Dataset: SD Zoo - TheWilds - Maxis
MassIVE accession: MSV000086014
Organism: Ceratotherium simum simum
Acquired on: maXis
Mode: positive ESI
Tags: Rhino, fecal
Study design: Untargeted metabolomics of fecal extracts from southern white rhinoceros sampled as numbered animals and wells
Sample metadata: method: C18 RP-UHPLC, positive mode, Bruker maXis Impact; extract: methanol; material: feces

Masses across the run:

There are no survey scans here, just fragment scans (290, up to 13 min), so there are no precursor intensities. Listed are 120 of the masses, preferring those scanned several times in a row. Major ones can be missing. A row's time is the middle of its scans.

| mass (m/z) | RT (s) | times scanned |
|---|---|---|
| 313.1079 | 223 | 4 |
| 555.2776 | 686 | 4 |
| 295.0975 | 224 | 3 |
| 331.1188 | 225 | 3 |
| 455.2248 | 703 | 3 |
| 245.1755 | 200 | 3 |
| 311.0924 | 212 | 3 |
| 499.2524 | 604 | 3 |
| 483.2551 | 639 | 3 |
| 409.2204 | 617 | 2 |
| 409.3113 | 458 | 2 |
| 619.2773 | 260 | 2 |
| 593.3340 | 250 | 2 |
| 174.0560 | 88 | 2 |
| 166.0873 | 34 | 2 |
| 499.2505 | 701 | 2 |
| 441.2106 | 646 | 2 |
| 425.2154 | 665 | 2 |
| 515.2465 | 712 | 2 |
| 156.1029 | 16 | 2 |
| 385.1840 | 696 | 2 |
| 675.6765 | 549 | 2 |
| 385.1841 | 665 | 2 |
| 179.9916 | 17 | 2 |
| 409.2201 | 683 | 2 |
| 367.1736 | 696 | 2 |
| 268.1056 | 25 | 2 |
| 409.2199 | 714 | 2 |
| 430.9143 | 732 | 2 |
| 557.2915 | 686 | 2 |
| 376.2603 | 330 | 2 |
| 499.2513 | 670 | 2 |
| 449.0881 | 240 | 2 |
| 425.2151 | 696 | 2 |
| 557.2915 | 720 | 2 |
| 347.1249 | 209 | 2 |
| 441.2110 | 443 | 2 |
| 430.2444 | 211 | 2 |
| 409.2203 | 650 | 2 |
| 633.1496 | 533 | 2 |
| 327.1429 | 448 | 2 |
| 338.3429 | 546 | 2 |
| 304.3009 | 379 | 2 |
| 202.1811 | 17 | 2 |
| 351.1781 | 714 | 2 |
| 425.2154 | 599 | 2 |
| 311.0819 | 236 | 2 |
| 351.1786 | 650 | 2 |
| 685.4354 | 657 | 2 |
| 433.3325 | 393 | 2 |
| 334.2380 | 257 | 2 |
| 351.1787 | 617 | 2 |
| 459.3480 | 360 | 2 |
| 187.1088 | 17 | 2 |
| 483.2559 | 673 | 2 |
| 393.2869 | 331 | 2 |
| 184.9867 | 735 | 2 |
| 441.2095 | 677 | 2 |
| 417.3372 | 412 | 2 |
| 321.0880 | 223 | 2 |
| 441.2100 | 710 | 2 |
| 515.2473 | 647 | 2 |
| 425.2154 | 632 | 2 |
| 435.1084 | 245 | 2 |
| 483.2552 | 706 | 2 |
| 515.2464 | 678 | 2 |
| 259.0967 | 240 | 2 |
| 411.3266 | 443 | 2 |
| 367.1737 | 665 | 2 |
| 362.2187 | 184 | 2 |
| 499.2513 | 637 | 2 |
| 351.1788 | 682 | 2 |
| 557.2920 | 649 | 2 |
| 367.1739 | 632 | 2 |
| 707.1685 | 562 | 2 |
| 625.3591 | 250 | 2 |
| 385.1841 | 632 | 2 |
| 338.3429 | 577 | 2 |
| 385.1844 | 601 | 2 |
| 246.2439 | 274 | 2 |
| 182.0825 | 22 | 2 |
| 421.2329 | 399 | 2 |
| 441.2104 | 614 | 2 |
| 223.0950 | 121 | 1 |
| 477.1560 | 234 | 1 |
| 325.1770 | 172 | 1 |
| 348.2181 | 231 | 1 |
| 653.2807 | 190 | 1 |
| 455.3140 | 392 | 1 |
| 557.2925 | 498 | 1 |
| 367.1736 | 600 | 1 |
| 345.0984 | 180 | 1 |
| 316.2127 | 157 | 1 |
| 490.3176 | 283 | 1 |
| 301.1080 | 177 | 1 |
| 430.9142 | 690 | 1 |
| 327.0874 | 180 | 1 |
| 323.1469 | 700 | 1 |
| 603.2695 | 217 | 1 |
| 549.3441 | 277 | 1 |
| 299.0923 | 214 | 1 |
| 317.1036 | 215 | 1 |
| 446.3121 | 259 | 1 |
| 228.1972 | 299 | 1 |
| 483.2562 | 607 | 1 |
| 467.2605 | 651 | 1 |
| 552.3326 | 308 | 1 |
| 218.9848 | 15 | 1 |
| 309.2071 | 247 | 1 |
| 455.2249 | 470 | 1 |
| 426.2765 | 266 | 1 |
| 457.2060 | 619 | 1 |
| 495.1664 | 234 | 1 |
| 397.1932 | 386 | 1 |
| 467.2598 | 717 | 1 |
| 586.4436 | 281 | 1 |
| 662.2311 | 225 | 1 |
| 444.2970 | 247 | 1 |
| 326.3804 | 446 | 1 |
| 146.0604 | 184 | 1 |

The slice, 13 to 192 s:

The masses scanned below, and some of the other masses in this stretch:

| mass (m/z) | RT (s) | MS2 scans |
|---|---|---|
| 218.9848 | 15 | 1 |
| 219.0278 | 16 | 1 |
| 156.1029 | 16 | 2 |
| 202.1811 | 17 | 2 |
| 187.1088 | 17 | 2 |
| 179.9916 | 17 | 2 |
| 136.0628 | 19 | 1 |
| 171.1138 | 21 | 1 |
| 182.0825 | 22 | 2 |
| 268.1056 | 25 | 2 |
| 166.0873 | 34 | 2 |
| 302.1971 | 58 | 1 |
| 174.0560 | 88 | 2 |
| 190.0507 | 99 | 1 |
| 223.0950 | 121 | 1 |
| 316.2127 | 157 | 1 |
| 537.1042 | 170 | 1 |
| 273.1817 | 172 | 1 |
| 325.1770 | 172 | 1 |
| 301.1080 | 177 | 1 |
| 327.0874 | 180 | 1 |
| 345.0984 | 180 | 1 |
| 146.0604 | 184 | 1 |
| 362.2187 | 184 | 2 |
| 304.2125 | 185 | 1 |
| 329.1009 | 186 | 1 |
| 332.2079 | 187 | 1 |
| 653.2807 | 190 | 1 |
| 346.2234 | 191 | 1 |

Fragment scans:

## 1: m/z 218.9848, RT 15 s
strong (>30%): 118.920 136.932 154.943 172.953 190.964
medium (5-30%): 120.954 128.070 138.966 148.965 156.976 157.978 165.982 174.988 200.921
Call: Likely inorganic or metal-containing ion. Estimated probability 0.80.

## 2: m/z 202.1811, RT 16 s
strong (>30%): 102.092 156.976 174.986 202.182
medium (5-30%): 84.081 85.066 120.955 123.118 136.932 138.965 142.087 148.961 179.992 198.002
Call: Peaks explained: 102.092 C5H12NO+, 85.066 C5H9O+, 84.081 C5H10N+. Tentatively 4-Hydroxy-1-(2-hydroxyethyl)-2,2,6,6-tetramethylpiperidine, CC1(C)CC(O)CC(C)(C)N1CCO (C11H23NO2, [M+H]+). Estimated probability 0.51.
Chance of each structure for C11H23NO2 [M+H]+: 51% 4-Hydroxy-1-(2-hydroxyethyl)-2,2,6,6-tetramethylpiperidine, CC1(C)CC(O)CC(C)(C)N1CCO | 3% 1-(2-hydroxyethyl)-2,2,5,5-tetramethylpiperidin-4-ol, CC1(C)CN(CCO)C(C)(C)CC1O | 46% none of these

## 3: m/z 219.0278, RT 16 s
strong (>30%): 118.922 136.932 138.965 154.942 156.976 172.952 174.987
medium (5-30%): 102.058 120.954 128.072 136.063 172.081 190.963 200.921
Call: Likely inorganic or metal-containing ion. Estimated probability 0.80.

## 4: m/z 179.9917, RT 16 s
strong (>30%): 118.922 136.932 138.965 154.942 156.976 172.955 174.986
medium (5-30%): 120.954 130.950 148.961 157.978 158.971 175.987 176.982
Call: Likely inorganic or metal-containing ion. Estimated probability 0.80.

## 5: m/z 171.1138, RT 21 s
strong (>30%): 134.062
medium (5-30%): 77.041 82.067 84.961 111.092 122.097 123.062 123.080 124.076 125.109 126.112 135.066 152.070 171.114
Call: Losses from the precursor: CH2O2 to 125.109, C2H4O2 to 111.092. Assigned ions: 125.109 C7H13N2+, 124.076 C7H10NO+, 111.092 C6H11N2+, 82.067 C5H8N+. Ion C8H15N2O2+, likely [M+H]+ of C8H14N2O2; structure open. Some main peaks are unassigned, so the spectrum may be mixed.

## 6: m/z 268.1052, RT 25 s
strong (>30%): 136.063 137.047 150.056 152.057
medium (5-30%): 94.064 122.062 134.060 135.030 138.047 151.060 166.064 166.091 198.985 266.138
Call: Losses from the precursor: C5H8O4 to 136.063. Assigned product ions: 152.057 C5H6N5O+, 150.056 C8H8NO2+. Tentatively Adenosine, Nc1ncnc2c1ncn2C1OC(CO)C(O)C1O (C10H13N5O4, [M+H]+). Estimated probability 0.63.
Chance of each structure for C10H13N5O4 [M+H]+: 63% Adenosine, Nc1ncnc2c1ncn2C1OC(CO)C(O)C1O | 3% 2'-Deoxyguanosine, N=c1nc(O)c2ncn(C3CC(O)C(CO)O3)c2[nH]1 | 34% none of these

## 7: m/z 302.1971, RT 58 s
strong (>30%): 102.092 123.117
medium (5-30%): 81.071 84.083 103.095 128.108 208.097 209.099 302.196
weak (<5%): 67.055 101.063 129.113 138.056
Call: Fragment formulas: 123.117 C9H15+, 102.092 C5H12NO+, 81.071 C6H9+. Tentatively CC1(C)CC(OC(=O)CCC(=O)O)CC(C)(C)N1CCO (C15H27NO5, [M+H]+). Estimated probability 0.64.
Chance of each structure for C15H27NO5 [M+H]+: 64% CC1(C)CC(OC(=O)CCC(=O)O)CC(C)(C)N1CCO | 5% CC1(C)CC(O)CC(C)(C)N1CCOC(=O)CCC(=O)O | 4% CCON1C(C)(C)CC(OC(=O)CCC(=O)O)CC1(C)C | 3% CC(O)N1C(C)(C)CC(OC(=O)CCC(=O)O)CC1(C)C | 24% none of these

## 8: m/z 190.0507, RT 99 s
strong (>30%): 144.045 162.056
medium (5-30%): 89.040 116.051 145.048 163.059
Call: Losses from the precursor: CO to 162.056, CH2O2 to 144.045, C2H2O3 to 116.051. Assigned product ions: 162.056 C9H8NO2+, 144.045 C9H6NO+, 116.051 C8H6N+, 89.040 C7H5+. Tentatively Kynurenic acid, O=C(O)c1cc(=O)c2ccccc2[nH]1 or a related isomer (C10H7NO3, [M+H]+). Estimated probability 0.53. Likely class: Quinolines and derivatives.
Chance of each structure for C10H7NO3 [M+H]+: 46% Kynurenic acid, O=C(O)c1cc(=O)c2ccccc2[nH]1 | 5% 8-hydroxy-2-quinolinecarboxylic acid, O=C(O)c1ccc2cccc(O)c2n1 | 49% none of these

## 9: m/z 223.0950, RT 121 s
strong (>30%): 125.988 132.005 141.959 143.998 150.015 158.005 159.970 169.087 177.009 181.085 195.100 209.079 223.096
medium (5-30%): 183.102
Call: Losses from the precursor: CO to 195.100, C2H2O to 181.085.

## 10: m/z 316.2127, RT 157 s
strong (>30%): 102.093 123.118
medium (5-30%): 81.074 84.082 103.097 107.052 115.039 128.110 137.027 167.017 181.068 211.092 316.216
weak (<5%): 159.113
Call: Fragment formulas: 128.110 C7H14NO+, 123.118 C9H15+, 115.039 C5H7O3+, 102.093 C5H12NO+, 84.082 C5H10N+. Ion C16H30NO5+, likely [M+H]+ of C16H29NO5; structure open. Estimated probability 0.88. Likely class: Fatty Acyls.
Chance of each structure for C16H29NO5 [M+H]+: 11% COC(=O)CCC(=O)OCCN1C(C)(C)CC(O)CC1(C)C | 3% CC1(C)CC(OC(=O)CCCC(=O)O)CC(C)(C)N1CCO (in silico) | 3% COC(=O)CCC(=O)OC1CC(C)(C)N(CCO)C(C)(C)C1 (in silico) | 83% none of these

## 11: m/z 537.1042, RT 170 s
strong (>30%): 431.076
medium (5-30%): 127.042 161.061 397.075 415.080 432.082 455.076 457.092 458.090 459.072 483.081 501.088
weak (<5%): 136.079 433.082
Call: Fragment formulas: 459.072 C25H15O9+, 455.076 C26H15O8+, 431.076 C24H15O8+, 415.080 C24H15O7+. Ion C27H21O12+, likely [M+H]+ of C27H20O12; structure open. Estimated probability 0.79.

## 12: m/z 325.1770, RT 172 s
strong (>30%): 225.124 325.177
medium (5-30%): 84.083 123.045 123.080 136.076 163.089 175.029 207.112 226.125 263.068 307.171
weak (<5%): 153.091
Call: Ion formula probably C16H25N2O5+. A better scan would help confirm this. Estimated probability 0.74.

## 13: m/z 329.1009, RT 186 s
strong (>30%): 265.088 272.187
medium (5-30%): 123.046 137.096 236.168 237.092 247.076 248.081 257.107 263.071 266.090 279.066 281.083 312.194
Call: Losses from the precursor: CH2O2 + H2O to 265.088. Peaks explained: 265.088 C17H13O3+, 263.071 C17H11O3+, 247.076 C17H11O2+, 237.092 C16H13O2+. Ion formula probably C18H17O6+. Estimated probability 0.70.

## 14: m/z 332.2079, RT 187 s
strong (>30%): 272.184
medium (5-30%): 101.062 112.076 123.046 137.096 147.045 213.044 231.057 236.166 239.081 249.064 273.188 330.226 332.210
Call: The ion is C16H30NO6+. A better scan would help confirm this.

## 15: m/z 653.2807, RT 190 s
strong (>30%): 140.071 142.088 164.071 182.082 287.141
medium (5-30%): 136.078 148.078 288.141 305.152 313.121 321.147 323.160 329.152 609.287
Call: Assigned product ions: 287.141 C16H19N2O3+, 182.082 C9H12NO3+, 142.088 C7H12NO2+, 140.071 C7H10NO2+. Ion formula probably C33H41N4O10+. Estimated probability 0.52.

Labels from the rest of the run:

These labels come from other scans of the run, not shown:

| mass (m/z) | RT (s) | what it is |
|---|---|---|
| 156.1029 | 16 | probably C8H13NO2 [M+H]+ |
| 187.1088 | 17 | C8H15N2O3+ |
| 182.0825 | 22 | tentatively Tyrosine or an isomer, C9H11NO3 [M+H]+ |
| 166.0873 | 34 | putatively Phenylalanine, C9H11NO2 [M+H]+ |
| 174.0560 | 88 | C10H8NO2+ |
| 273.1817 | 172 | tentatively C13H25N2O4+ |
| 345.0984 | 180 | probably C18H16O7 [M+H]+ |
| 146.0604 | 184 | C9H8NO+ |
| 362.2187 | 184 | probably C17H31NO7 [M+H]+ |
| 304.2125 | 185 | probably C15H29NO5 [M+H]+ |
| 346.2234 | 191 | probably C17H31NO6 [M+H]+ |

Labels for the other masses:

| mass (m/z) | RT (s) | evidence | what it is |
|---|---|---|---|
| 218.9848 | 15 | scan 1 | probably an inorganic or metal-containing ion |
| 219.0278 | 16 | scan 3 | probably an inorganic or metal-containing ion |
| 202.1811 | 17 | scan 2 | tentatively 4-Hydroxy-1-(2-hydroxyethyl)-2,2,6,6-tetramethylpiperidine, C11H23NO2 [M+H]+, usually a lab contaminant |
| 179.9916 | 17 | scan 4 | probably an inorganic or metal-containing ion |
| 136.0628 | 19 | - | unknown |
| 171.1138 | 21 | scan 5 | probably C8H14N2O2 [M+H]+ (the spectrum may be mixed) |
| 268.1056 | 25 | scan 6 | tentatively Adenosine, C10H13N5O4 [M+H]+ |
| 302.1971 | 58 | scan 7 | tentatively CC1(C)CC(OC(=O)CCC(=O)O)CC(C)(C)N1CCO, C15H27NO5 [M+H]+, usually a lab contaminant |
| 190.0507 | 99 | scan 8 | tentatively Kynurenic acid or an isomer, C10H7NO3 [M+H]+ |
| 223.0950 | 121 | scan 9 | unknown |
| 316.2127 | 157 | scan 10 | probably C16H29NO5 [M+H]+ |
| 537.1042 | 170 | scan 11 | probably C27H20O12 [M+H]+ |
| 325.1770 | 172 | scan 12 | tentatively C16H25N2O5+ |
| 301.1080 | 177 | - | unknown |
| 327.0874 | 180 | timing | probably [M+H-H2O]+ of the molecule that gives 345.0984 (C18H16O7) |
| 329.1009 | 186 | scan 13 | tentatively C18H17O6+ |
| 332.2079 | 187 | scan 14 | probably C16H30NO6+ |
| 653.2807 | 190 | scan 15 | tentatively C33H41N4O10+ |

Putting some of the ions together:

- At 180 s, 2 masses probably come from one molecule, C18H16O7: 345.0984 [M+H]+ and 327.0874 [M+H-H2O]+.